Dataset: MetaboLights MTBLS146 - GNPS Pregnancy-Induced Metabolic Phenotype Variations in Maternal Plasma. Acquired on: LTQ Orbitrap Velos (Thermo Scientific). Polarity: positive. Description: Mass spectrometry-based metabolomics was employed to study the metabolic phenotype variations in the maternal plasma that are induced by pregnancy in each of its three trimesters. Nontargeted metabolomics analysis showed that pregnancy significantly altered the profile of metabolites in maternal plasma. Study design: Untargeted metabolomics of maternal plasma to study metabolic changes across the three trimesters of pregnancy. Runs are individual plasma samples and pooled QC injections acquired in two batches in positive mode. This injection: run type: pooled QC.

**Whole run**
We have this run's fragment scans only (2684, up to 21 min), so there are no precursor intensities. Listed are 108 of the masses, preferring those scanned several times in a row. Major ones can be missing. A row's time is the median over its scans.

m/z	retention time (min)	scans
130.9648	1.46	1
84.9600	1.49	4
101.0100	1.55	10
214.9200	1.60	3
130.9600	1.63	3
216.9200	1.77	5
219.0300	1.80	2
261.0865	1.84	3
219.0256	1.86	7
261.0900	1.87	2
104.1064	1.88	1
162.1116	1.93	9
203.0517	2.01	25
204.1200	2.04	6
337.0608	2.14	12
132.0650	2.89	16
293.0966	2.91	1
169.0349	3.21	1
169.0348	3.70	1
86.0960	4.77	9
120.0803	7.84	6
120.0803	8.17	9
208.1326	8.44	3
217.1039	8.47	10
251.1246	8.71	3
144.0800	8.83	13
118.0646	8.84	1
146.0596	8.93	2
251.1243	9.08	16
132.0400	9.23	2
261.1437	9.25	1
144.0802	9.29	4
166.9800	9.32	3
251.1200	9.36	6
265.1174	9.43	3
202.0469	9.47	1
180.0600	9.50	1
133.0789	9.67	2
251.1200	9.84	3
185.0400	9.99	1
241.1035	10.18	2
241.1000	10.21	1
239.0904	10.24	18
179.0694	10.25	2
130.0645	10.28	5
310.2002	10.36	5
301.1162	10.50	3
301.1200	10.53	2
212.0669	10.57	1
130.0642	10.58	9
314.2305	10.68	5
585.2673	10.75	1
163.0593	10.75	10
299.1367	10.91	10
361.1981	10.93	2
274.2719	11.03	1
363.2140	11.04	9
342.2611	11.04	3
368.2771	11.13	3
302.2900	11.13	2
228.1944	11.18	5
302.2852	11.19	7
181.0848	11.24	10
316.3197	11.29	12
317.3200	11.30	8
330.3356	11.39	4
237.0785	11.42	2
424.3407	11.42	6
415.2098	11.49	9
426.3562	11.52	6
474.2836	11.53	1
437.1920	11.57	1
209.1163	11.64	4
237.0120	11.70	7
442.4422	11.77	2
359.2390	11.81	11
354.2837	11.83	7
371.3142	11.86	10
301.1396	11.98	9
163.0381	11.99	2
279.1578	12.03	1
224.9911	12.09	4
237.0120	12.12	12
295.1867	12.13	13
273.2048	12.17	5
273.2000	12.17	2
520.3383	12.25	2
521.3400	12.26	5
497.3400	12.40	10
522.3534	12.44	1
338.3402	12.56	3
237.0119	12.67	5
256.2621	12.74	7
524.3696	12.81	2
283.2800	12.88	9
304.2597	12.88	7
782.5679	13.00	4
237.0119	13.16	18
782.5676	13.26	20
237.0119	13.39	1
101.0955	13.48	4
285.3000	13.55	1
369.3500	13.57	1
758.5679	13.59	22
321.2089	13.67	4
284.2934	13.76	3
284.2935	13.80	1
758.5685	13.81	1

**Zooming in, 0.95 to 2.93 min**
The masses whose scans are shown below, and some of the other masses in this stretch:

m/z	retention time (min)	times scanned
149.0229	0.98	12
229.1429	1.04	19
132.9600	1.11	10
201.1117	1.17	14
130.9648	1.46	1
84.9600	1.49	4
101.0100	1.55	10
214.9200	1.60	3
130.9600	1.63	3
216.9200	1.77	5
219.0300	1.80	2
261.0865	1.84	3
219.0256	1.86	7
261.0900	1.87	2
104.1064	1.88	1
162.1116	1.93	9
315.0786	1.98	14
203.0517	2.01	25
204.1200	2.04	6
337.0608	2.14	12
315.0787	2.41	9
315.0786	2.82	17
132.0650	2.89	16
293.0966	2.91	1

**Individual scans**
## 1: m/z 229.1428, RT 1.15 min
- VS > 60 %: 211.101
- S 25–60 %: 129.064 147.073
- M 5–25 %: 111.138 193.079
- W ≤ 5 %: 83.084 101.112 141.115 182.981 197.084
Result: Ion formula probably C12H21O4+. A better scan would help confirm this. Much of the strong signal is not assigned to this ion.

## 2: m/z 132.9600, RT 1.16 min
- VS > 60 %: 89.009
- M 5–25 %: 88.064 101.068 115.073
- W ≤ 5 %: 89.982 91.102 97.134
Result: Reads as inorganic or metal-containing ion. A better scan would help confirm this. (p = 0.78)

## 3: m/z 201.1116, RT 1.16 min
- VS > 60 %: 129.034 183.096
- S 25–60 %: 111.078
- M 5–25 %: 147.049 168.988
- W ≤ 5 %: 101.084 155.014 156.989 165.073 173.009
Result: Ion formula probably C10H17O4+. A better scan would help confirm this. Much of the strong signal is not assigned to this ion.

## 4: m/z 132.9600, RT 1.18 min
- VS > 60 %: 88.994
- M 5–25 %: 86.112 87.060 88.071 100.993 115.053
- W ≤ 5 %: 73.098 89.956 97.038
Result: Reads as inorganic or metal-containing ion. A better scan would help confirm this. (p = 0.78)

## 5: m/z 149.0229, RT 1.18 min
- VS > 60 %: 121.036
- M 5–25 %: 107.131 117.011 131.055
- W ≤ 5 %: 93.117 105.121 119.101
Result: Ion formula probably C8H5O3+. A better scan would help confirm this. Much of the strong signal is not assigned to this ion.

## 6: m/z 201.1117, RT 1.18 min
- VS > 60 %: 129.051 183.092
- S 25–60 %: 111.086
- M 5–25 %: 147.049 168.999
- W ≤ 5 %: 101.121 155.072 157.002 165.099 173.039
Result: Ion formula probably C10H17O4+. A better scan would help confirm this. Much of the strong signal is not assigned to this ion.

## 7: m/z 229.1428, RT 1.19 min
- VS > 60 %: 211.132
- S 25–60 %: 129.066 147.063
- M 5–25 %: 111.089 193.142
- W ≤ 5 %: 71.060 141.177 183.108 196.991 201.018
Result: Ion formula probably C12H21O4+. A better scan would help confirm this. (p = 0.84).
Fragment ions:
m/z 211.132 C12H19O3+

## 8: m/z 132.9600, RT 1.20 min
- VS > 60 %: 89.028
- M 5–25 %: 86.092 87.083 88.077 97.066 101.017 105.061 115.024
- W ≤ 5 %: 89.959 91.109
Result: Reads as inorganic or metal-containing ion. A better scan would help confirm this. (p = 0.78)

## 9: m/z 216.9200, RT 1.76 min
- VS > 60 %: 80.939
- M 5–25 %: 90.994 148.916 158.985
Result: Reads as inorganic or metal-containing ion. (p = 0.65)

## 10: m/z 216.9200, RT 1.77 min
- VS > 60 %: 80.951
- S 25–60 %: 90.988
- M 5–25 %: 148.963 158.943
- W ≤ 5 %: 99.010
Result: Reads as inorganic or metal-containing ion. (p = 0.80)

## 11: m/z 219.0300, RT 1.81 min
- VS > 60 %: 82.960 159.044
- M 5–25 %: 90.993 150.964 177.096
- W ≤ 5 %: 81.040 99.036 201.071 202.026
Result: Reads as inorganic or metal-containing ion. A better scan would help confirm this. (p = 0.78)

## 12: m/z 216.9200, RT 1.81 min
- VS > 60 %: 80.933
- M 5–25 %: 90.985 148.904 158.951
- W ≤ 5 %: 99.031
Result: Reads as inorganic or metal-containing ion. (p = 0.80)

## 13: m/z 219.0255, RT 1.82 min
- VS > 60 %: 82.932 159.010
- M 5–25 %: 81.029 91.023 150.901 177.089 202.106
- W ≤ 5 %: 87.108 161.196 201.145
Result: Reads as inorganic or metal-containing ion. A better scan would help confirm this. (p = 0.78)

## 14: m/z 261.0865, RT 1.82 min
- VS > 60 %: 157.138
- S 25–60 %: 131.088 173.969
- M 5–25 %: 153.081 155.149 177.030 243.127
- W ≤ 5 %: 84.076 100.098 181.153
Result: Composition C8H18N2NaO4S+; not identified further. A better scan would help confirm this. Much of the strong signal is not assigned to this ion.

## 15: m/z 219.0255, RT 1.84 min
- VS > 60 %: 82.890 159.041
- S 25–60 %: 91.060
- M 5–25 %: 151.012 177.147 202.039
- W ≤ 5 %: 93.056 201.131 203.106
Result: Reads as inorganic or metal-containing ion. A better scan would help confirm this. (p = 0.76)

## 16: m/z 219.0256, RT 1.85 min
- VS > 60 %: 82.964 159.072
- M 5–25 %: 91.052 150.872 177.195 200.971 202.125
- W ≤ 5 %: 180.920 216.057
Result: Reads as inorganic or metal-containing ion. A better scan would help confirm this. (p = 0.78)

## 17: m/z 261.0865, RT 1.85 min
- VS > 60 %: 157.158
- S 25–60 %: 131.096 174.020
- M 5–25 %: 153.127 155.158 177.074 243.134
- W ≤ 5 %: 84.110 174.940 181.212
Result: Composition C8H18N2NaO4S+; not identified further. A better scan would help confirm this. Much of the strong signal is not assigned to this ion.

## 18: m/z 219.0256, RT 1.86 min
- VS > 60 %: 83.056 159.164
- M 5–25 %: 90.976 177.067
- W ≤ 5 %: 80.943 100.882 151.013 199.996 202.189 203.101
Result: Reads as inorganic or metal-containing ion. A better scan would help confirm this. (p = 0.77)

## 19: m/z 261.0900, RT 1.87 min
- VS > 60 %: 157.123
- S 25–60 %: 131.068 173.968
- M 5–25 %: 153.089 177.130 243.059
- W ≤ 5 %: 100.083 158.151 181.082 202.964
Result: Ion formula probably C8H18N2NaO4S+. A better scan would help confirm this. Much of the strong signal is not assigned to this ion.

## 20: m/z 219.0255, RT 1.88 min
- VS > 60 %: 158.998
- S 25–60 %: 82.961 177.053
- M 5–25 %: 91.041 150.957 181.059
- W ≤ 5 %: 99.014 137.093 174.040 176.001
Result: Reads as inorganic or metal-containing ion. A better scan would help confirm this. (p = 0.77)

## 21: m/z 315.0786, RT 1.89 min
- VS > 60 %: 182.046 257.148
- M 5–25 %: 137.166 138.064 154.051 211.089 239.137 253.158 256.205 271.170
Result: Ion formula probably C10H16N2NaO8+. A better scan would help confirm this. Much of the strong signal is not assigned to this ion.

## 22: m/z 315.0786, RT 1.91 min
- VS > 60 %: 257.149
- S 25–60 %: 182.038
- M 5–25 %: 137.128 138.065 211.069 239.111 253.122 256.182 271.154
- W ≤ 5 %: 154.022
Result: Ion formula probably C10H16N2NaO8+. A better scan would help confirm this. Much of the strong signal is not assigned to this ion.

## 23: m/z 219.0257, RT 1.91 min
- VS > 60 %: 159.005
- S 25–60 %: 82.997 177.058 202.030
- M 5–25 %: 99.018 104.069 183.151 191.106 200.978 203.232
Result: Reads as inorganic or metal-containing ion. A better scan would help confirm this. (p = 0.78)

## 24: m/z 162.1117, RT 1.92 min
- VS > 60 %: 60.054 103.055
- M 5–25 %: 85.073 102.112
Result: Ion formula probably C7H16NO3+. A better scan would help confirm this. Much of the strong signal is not assigned to this ion.

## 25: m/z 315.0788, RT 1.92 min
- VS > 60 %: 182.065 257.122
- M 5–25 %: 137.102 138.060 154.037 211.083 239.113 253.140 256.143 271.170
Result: Ion formula probably C10H16N2NaO8+. A better scan would help confirm this. Much of the strong signal is not assigned to this ion.

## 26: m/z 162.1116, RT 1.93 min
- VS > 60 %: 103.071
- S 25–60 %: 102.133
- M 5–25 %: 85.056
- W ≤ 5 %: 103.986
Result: Ion formula probably C7H16NO3+. Much of the strong signal is not assigned to this ion.

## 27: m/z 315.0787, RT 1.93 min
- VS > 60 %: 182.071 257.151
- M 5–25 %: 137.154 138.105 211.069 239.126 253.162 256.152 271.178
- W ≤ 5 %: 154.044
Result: Ion formula probably C10H16N2NaO8+. A better scan would help confirm this. Much of the strong signal is not assigned to this ion.

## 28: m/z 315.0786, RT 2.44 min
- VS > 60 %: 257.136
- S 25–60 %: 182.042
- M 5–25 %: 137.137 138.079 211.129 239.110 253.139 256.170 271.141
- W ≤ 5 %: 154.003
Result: Ion formula probably C10H16N2NaO8+. Much of the strong signal is not assigned to this ion.

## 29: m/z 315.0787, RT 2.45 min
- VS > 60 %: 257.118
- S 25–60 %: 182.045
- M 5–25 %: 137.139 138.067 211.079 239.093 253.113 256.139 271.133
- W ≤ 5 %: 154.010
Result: Ion formula probably C10H16N2NaO8+. A better scan would help confirm this. Much of the strong signal is not assigned to this ion.

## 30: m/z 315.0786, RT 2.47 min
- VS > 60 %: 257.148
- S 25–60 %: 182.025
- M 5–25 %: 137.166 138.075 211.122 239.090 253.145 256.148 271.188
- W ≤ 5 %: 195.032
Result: Ion formula probably C10H16N2NaO8+. A better scan would help confirm this. Much of the strong signal is not assigned to this ion.

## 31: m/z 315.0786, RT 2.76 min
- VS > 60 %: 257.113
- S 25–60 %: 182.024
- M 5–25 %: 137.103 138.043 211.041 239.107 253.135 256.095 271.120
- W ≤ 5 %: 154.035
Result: Ion formula probably C10H16N2NaO8+. A better scan would help confirm this. Much of the strong signal is not assigned to this ion.

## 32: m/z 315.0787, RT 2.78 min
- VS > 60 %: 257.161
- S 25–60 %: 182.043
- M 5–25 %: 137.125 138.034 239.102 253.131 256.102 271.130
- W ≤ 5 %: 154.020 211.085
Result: Composition C10H16N2NaO8+; not identified further. A better scan would help confirm this. Much of the strong signal is not assigned to this ion.

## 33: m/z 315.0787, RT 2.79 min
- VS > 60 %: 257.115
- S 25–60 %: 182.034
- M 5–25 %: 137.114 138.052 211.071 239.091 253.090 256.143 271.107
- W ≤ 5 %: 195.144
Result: Ion formula probably C10H16N2NaO8+. A better scan would help confirm this. Much of the strong signal is not assigned to this ion.

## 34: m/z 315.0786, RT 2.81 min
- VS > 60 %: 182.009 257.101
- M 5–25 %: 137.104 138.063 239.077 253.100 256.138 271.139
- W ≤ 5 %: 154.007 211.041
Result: Ion formula probably C10H16N2NaO8+. A better scan would help confirm this. Much of the strong signal is not assigned to this ion.

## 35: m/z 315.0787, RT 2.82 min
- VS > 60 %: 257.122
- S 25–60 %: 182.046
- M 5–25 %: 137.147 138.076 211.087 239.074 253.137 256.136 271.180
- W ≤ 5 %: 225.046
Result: Ion formula probably C10H16N2NaO8+. Much of the strong signal is not assigned to this ion.

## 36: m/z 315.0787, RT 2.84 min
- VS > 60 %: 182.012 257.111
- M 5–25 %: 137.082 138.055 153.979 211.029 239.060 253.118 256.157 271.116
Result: Ion formula probably C10H16N2NaO8+. A better scan would help confirm this. Much of the strong signal is not assigned to this ion.

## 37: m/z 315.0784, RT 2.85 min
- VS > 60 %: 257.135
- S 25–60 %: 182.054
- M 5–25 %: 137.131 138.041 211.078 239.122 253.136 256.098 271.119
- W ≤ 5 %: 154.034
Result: Ion formula probably C10H16N2NaO8+. A better scan would help confirm this. Much of the strong signal is not assigned to this ion.

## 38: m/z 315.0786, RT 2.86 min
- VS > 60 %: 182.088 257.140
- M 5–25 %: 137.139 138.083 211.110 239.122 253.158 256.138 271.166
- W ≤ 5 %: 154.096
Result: Ion formula probably C10H16N2NaO8+. A better scan would help confirm this. Much of the strong signal is not assigned to this ion.

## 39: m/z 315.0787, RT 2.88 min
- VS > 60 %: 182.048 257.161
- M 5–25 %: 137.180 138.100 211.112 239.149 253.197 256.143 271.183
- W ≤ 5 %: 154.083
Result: Ion formula probably C10H16N2NaO8+. A better scan would help confirm this. Much of the strong signal is not assigned to this ion.

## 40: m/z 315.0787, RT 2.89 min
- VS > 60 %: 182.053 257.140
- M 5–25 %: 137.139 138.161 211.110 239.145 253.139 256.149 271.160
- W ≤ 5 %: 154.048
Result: Ion formula probably C10H16N2NaO8+. A better scan would help confirm this. Much of the strong signal is not assigned to this ion.

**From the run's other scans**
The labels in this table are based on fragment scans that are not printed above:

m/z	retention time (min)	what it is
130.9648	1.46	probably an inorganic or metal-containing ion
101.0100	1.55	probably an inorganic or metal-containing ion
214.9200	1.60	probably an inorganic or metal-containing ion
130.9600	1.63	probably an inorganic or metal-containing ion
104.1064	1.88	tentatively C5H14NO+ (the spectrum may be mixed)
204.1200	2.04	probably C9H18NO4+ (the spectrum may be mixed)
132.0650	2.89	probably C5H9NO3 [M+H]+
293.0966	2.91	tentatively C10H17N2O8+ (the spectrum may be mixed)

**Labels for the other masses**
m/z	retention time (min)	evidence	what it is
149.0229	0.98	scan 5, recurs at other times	tentatively C8H5O3+ (the spectrum may be mixed) (perhaps background, or a peak's tail)
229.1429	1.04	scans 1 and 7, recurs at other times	tentatively C12H21O4+ (the spectrum may be mixed) (perhaps background, or a peak's tail)
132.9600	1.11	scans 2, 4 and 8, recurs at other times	probably an inorganic or metal-containing ion (perhaps background, or a peak's tail)
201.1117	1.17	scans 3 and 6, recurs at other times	tentatively C10H17O4+ (the spectrum may be mixed) (perhaps background, or a peak's tail)
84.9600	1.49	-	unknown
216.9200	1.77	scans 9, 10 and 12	probably an inorganic or metal-containing ion
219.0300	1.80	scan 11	probably an inorganic or metal-containing ion
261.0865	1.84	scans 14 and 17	probably C8H18N2NaO4S+ (the spectrum may be mixed)
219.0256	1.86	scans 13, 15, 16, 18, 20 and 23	probably an inorganic or metal-containing ion
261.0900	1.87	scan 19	tentatively C8H18N2NaO4S+ (the spectrum may be mixed)
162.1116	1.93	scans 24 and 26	tentatively C7H16NO3+ (the spectrum may be mixed)
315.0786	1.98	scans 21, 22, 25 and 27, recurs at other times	tentatively C10H16N2NaO8+ (the spectrum may be mixed) (perhaps background, or a peak's tail)
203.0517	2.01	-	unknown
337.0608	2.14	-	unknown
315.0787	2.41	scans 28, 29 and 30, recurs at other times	tentatively C10H16N2NaO8+ (the spectrum may be mixed) (perhaps background, or a peak's tail)
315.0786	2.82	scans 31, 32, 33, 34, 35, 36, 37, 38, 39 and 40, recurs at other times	tentatively C10H16N2NaO8+ (the spectrum may be mixed) (perhaps background, or a peak's tail)